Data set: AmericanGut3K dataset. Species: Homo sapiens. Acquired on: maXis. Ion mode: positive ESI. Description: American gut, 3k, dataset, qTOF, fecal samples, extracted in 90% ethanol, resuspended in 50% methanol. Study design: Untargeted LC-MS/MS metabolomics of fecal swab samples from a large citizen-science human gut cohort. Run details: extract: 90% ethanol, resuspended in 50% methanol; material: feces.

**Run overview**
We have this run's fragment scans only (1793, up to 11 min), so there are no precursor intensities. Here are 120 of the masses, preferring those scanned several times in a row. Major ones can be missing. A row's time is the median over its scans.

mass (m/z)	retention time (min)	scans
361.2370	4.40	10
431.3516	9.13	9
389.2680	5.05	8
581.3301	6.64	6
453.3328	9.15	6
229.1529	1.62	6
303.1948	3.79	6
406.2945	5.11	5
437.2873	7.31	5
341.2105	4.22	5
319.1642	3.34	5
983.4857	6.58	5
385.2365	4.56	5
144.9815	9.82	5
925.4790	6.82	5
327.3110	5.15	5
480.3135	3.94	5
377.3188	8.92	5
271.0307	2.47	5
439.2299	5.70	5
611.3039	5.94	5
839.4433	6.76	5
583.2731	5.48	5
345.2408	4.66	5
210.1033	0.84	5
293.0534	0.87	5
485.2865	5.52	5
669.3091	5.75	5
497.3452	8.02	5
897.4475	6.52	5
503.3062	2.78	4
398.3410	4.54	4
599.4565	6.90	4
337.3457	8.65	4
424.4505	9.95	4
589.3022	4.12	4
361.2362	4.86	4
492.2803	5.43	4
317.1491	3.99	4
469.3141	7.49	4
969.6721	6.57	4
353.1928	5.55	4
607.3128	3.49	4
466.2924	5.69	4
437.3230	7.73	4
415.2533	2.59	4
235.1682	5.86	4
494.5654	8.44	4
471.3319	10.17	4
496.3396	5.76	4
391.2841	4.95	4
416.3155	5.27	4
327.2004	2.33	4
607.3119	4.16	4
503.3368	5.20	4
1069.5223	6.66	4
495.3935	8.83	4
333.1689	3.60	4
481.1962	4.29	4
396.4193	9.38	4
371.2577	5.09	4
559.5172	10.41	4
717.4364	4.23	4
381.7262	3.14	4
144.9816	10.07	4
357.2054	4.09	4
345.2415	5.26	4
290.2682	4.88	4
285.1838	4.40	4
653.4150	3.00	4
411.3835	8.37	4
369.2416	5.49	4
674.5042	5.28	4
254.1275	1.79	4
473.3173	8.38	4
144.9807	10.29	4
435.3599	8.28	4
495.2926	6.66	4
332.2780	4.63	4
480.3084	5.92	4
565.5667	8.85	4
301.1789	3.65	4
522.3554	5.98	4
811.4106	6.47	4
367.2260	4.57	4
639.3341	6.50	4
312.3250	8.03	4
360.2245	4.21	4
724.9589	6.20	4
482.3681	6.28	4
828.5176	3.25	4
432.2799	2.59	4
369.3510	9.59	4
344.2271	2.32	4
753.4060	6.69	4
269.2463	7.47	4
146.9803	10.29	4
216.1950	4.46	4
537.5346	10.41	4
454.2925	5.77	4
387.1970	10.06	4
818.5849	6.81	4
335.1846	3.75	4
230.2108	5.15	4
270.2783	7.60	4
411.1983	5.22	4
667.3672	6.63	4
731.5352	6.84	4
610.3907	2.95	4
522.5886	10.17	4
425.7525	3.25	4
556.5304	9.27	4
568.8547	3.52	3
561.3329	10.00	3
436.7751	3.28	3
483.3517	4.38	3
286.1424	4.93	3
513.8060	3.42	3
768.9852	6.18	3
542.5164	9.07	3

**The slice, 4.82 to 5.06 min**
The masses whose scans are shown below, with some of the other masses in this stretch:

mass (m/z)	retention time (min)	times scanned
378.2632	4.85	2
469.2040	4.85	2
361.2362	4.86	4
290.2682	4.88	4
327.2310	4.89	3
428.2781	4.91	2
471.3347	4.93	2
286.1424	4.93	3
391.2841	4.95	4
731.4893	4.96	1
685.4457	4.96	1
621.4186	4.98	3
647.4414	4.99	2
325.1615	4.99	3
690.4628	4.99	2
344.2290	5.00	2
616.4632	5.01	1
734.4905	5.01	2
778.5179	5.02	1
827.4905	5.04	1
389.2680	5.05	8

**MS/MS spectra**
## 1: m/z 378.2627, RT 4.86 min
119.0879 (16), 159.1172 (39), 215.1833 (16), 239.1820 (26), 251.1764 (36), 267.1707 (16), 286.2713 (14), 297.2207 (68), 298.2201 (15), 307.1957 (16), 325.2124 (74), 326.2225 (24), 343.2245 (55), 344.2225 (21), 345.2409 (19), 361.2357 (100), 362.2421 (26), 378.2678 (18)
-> Composition C22H36NO4+; not identified further. Estimated probability 0.98.
Fragment ions: 159.1172 C12H15+ | 297.2207 C21H29O+ | 326.2225 C22H30O2+• | 343.2245 C22H31O3+ | 344.2225 C21H30NO3+ | 361.2357 C22H33O4+ | 362.2421 C22H34O4+•

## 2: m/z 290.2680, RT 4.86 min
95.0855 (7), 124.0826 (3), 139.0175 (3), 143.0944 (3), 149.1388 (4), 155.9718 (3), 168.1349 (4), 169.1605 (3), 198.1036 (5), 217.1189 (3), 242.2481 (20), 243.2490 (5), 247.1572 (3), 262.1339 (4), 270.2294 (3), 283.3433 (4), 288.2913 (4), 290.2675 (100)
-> Composition C16H36NO3+; not identified further. This scan alone may not settle the call.

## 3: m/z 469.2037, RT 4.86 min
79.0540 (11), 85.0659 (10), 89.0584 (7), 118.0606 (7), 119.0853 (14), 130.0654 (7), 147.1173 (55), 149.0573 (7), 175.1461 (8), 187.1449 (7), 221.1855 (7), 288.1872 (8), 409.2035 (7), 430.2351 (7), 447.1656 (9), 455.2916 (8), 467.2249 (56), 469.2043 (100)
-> Ion formula probably C21H34NaO10+. This scan alone may not settle the call.

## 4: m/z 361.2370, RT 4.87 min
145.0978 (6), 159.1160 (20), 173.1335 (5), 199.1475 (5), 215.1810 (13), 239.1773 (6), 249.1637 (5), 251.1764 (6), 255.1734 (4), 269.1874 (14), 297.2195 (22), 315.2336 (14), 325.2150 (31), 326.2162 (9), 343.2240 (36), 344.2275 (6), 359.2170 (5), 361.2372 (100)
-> Composition C22H33O4+; not identified further. Estimated probability 0.99.
Possible structures for C22H32O4 [M+H]+ (probability): CC1(O)C(=O)OC2CC3C4CC=C5CC(O)CCC5(C)C4CCC3(C)C21, p=0.06 | CC(C(=O)O)C1C2OC2C2C3CCC4CC5OC5CC4(C)C3CCC12C, p=0.04 | CC1C(=O)OC2C(O)C3C4CCC5CC6OC6CC5(C)C4CCC3(C)C12, p=0.04 | other, p=0.86
Fragment ions: 159.1160 C12H15+ | 199.1475 C15H19+ | 249.1637 C19H21+ | 255.1734 C18H23O+ | 297.2195 C21H29O+ | 325.2150 C22H29O2+ | 343.2240 C22H31O3+ | 361.2372 precursor

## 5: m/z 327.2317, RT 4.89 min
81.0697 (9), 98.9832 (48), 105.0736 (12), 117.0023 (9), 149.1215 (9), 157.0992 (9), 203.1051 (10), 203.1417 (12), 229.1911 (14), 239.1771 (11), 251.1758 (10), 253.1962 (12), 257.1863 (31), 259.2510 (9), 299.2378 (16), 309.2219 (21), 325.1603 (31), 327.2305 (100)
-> Ion formula probably C22H31O2+.

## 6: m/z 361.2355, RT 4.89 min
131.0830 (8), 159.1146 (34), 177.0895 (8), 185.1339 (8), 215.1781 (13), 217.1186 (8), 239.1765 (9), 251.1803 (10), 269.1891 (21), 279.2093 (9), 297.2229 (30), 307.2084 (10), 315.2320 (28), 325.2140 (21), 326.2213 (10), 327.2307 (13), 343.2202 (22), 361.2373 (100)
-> Ion formula probably C22H33O4+.

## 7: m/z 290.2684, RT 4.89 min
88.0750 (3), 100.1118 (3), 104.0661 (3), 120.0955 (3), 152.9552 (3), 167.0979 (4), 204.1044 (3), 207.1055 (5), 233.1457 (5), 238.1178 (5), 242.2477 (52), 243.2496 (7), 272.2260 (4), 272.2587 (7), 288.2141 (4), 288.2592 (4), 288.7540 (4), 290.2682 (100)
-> Likely formula C16H35NO3 ([M+H]+, ion C16H36NO3+). Estimated probability 0.72.
Fragment ions: 88.0750 C4H10NO+ | 100.1118 C6H14N+ | 242.2477 C15H32NO+ | 272.2587 C16H34NO2+ | 290.2682 precursor

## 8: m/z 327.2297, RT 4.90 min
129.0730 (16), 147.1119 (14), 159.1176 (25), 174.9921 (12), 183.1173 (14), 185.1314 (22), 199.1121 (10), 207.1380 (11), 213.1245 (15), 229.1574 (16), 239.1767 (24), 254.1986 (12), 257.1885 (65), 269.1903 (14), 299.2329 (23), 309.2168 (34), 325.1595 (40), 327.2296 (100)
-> Ion formula probably C20H32NaO2+.

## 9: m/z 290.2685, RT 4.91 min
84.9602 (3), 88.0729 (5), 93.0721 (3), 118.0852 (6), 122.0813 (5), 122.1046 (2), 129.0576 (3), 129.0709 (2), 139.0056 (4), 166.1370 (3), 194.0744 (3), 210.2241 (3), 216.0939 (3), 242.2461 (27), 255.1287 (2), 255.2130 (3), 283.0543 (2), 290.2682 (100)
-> Likely formula C16H35NO3 ([M+H]+, ion C16H36NO3+). Estimated probability 0.75.
Fragment ions: 118.0852 C5H12NO2+ | 122.0813 C4H12NO3+ | 242.2461 C15H32NO+ | 290.2682 precursor

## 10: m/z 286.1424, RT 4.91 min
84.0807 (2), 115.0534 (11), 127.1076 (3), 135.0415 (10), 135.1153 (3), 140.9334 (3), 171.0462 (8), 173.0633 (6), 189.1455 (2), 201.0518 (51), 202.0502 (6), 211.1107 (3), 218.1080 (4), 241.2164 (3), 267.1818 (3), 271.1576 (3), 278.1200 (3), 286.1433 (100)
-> Composition C17H20NO3+; not identified further. This scan alone may not settle the call.

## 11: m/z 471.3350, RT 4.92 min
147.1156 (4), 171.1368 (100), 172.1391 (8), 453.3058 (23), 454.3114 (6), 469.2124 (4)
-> Ranked ion formulas (unconfirmed): C24H47N4O3S+ 0.10.

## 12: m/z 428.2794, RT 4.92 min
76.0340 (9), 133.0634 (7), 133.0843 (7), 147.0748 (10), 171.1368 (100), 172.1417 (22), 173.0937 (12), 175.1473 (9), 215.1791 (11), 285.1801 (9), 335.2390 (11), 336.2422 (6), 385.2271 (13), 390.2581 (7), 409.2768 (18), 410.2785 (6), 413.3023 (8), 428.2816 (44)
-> Ion formula probably C26H38NO4+. Estimated probability 0.60.
Fragment ions: 171.1368 C10H19O2+ | 175.1473 C13H19+ | 215.1791 C16H23+ | 428.2816 precursor

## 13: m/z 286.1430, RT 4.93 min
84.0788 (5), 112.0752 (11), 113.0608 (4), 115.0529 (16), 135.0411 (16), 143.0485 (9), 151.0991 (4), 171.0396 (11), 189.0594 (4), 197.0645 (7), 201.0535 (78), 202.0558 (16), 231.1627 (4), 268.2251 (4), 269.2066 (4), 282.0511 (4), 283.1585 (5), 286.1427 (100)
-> [M+H]+ of C17H19NO3; best candidate, uncertain: Piperine, O=C(C=CC=Cc1ccc2c(c1)OCO2)N1CCCCC1. Estimated probability 0.53. Class: Benzodioxoles. This scan alone may not settle the call.
Possible structures for C17H19NO3 [M+H]+ (probability): Piperine, O=C(C=CC=Cc1ccc2c(c1)OCO2)N1CCCCC1, p=0.53 | CC1CCCN1C(=O)C=CC=Cc1ccc2c(c1)OCO2, p=0.05 | O=C(C=CC=Cc1ccc2c(c1)COO2)N1CCCCC1, p=0.04 | O=C(C=CC=Cc1cccc2c1OCO2)N1CCCCC1, p=0.04 | other, p=0.34
Fragment ions: 112.0752 C6H10NO+ | 115.0529 C9H7+ | 143.0485 C10H7O+ | 201.0535 C12H9O3+ | 286.1427 precursor

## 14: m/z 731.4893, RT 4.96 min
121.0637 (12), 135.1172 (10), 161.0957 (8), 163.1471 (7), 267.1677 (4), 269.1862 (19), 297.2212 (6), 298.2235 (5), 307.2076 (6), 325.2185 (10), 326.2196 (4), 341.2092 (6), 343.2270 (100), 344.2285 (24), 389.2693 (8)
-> Composition C34H71N2O14+; not identified further. This ion alone may not settle the call. Estimated probability 0.91.
Fragment ions: 121.0637 C8H9O+ | 135.1172 C10H15+ | 161.0957 C11H13O+ | 163.1471 C12H19+ | 269.1862 C14H25N2O3+ | 297.2212 C21H29O+ | 341.2092 C22H29O3+ | 343.2270 C22H31O3+ | 389.2693 C24H37O4+

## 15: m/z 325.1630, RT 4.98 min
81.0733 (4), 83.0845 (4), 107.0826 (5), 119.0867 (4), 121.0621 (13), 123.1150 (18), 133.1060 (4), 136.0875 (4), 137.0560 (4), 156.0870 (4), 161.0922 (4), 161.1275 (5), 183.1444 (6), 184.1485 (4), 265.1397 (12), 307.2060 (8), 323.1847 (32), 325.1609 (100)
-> Ion formula probably C15H26NaO6+. This scan alone may not settle the call.

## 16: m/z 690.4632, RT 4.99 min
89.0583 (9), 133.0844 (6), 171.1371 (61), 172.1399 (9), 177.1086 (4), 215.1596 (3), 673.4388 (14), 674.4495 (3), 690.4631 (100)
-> Ion formula probably C32H68NO14+. This scan alone may not settle the call. Estimated probability 0.81.
Possible structures for C32H64O14 [M+NH4]+ (probability): CCCCC(CC)C(=O)OCCOCCOCCOCCOCCOCCOCCOCCOCCOCCOOCCCCO, p=0.13 | CCCCCCCC(=O)OCCOCCOCCOCCOCCOCCOCCOCCOCCOCCOCCOCCO, p=0.07 | CCCCC(CC)C(=O)OCCOCCOCCOCCOCCOCCOCCOCCOCCOCCOCCOCCO, p=0.03 | other, p=0.77
Fragment ions: 171.1371 C10H19O2+ | 673.4388 C32H65O14+ | 690.4631 precursor

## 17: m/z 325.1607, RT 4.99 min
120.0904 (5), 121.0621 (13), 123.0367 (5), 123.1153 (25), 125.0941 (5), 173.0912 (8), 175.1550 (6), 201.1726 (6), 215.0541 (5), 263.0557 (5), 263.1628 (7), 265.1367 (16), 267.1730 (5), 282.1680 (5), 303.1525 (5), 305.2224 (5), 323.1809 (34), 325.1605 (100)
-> Ion formula probably C15H26NaO6+. This scan alone may not settle the call.

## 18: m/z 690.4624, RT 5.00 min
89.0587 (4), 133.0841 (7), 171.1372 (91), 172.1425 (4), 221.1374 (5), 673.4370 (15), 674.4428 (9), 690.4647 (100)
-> Likely CCCCCCCC(=O)OCCOCCOCCOCCOCCOCCOCCOCCOCCOCCOCCOCCO (C32H64O14, [M+NH4]+). Estimated probability 0.75. Class: Fatty Acyls.
Possible structures for C32H64O14 [M+NH4]+ (probability): CCCCCCCC(=O)OCCOCCOCCOCCOCCOCCOCCOCCOCCOCCOCCOCCO, p=0.75 | other, p=0.25
Fragment ions: 89.0587 C4H9O2+ (piece *CCOCCO) | 171.1372 C10H19O2+ (piece *CCOC(=O)CCCCCCC) | 221.1374 C10H21O5+ (piece *CCOCCOCCOCCOCCO) | 673.4370 C32H65O14+ | 690.4647 precursor

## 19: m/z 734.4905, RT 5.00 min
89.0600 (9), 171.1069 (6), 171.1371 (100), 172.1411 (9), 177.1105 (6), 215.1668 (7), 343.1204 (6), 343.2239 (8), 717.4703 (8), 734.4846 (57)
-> [M+NH4]+ of C34H68O15; best candidate, uncertain: CCCCCCCC(=O)OCCOCCOCCOCCOCCOCCOCCOCCOCCOCCOCCOCCOCCO. Estimated probability 0.70. Class: Fatty Acyls.
Possible structures for C34H68O15 [M+NH4]+ (probability): CCCCCCCC(=O)OCCOCCOCCOCCOCCOCCOCCOCCOCCOCCOCCOCCOCCO, p=0.70 | CCCCC(CC)C(=O)OCCOCCOCCOCCOCCOCCOCCOCCOCCOCCOCCOCCOCCO, p=0.04 | other, p=0.26
Fragment ions: 89.0600 C4H9O2+ | 171.1371 C10H19O2+ | 343.2239 C22H31O3+ | 734.4846 precursor

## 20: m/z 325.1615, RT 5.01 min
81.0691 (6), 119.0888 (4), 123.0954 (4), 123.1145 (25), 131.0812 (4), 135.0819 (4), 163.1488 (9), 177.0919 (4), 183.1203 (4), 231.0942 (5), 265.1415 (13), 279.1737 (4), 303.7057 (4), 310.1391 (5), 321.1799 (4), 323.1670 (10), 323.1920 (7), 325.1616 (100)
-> Ion formula probably C15H26NaO6+.

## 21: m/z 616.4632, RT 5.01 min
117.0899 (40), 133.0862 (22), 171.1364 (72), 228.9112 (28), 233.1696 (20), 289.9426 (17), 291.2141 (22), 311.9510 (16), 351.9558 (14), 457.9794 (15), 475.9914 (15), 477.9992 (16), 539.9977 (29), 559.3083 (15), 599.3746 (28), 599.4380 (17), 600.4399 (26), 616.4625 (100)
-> Ion formula probably C30H66NO11+. This scan alone may not settle the call. Much of the strong signal is not assigned to this ion.

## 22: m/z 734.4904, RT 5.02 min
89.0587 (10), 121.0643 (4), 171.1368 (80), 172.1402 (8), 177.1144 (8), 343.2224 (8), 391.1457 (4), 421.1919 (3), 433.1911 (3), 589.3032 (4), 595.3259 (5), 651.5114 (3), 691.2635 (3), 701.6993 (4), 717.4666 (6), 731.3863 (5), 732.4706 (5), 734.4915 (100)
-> [M+NH4]+ of C34H68O15; best candidate, uncertain: CCCCCCCC(=O)OCCOCCOCCOCCOCCOCCOCCOCCOCCOCCOCCOCCOCCO. Estimated probability 0.69. Class: Fatty Acyls. This scan alone may not settle the call.
Possible structures for C34H68O15 [M+NH4]+ (probability): CCCCCCCC(=O)OCCOCCOCCOCCOCCOCCOCCOCCOCCOCCOCCOCCOCCO, p=0.69 | CCCCC(CC)C(=O)OCCOCCOCCOCCOCCOCCOCCOCCOCCOCCOCCOCCOCCO, p=0.03 | other, p=0.28
Fragment ions: 89.0587 C4H9O2+ | 121.0643 C8H9O+ | 171.1368 C10H19O2+ | 177.1144 C11H15NO+• | 421.1919 C15H33O13+ | 433.1911 C16H33O13+ | 734.4915 precursor

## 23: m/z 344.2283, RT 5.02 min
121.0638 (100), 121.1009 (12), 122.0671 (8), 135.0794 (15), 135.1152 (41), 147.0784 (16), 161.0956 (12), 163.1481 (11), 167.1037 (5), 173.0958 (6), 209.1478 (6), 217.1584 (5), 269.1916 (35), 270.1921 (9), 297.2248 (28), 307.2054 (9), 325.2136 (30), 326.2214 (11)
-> Low-mass fragments fit 121.1009 C9H13+.

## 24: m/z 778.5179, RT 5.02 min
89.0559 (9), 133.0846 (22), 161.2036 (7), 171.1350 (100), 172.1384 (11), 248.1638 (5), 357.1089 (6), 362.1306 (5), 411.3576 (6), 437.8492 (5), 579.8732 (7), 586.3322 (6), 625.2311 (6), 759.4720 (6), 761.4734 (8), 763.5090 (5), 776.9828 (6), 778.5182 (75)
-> Ion formula probably C36H76NO16+. This ion alone may not settle the call. Much of the strong signal is not assigned to this ion.

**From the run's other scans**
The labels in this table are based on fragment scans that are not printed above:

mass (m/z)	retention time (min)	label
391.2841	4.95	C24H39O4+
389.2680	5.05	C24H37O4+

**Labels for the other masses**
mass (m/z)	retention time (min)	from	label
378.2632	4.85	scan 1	C22H36NO4+
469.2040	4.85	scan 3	tentatively C21H34NaO10+
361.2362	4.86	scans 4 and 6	C22H33O4+
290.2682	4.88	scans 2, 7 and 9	probably C16H35NO3 [M+H]+
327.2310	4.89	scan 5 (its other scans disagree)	tentatively C22H31O2+
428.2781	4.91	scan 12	tentatively C26H38NO4+
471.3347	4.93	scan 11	unassigned
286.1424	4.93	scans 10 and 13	tentatively Piperine, C17H19NO3 [M+H]+
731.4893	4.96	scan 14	probably C34H71N2O14+
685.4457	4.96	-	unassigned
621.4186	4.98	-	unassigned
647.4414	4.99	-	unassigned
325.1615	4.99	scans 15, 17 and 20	tentatively C15H26NaO6+
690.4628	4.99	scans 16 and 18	likely CCCCCCCC(=O)OCCOCCOCCOCCOCCOCCOCCOCCOCCOCCOCCOCCO, C32H64O14 [M+NH4]+, usually a lab contaminant
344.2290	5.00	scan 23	unassigned
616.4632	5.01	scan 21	tentatively C30H66NO11+ (the spectrum may be mixed)
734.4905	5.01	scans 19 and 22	tentatively CCCCCCCC(=O)OCCOCCOCCOCCOCCOCCOCCOCCOCCOCCOCCOCCOCCO, C34H68O15 [M+NH4]+, usually a lab contaminant
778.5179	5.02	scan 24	tentatively C36H76NO16+ (the spectrum may be mixed)
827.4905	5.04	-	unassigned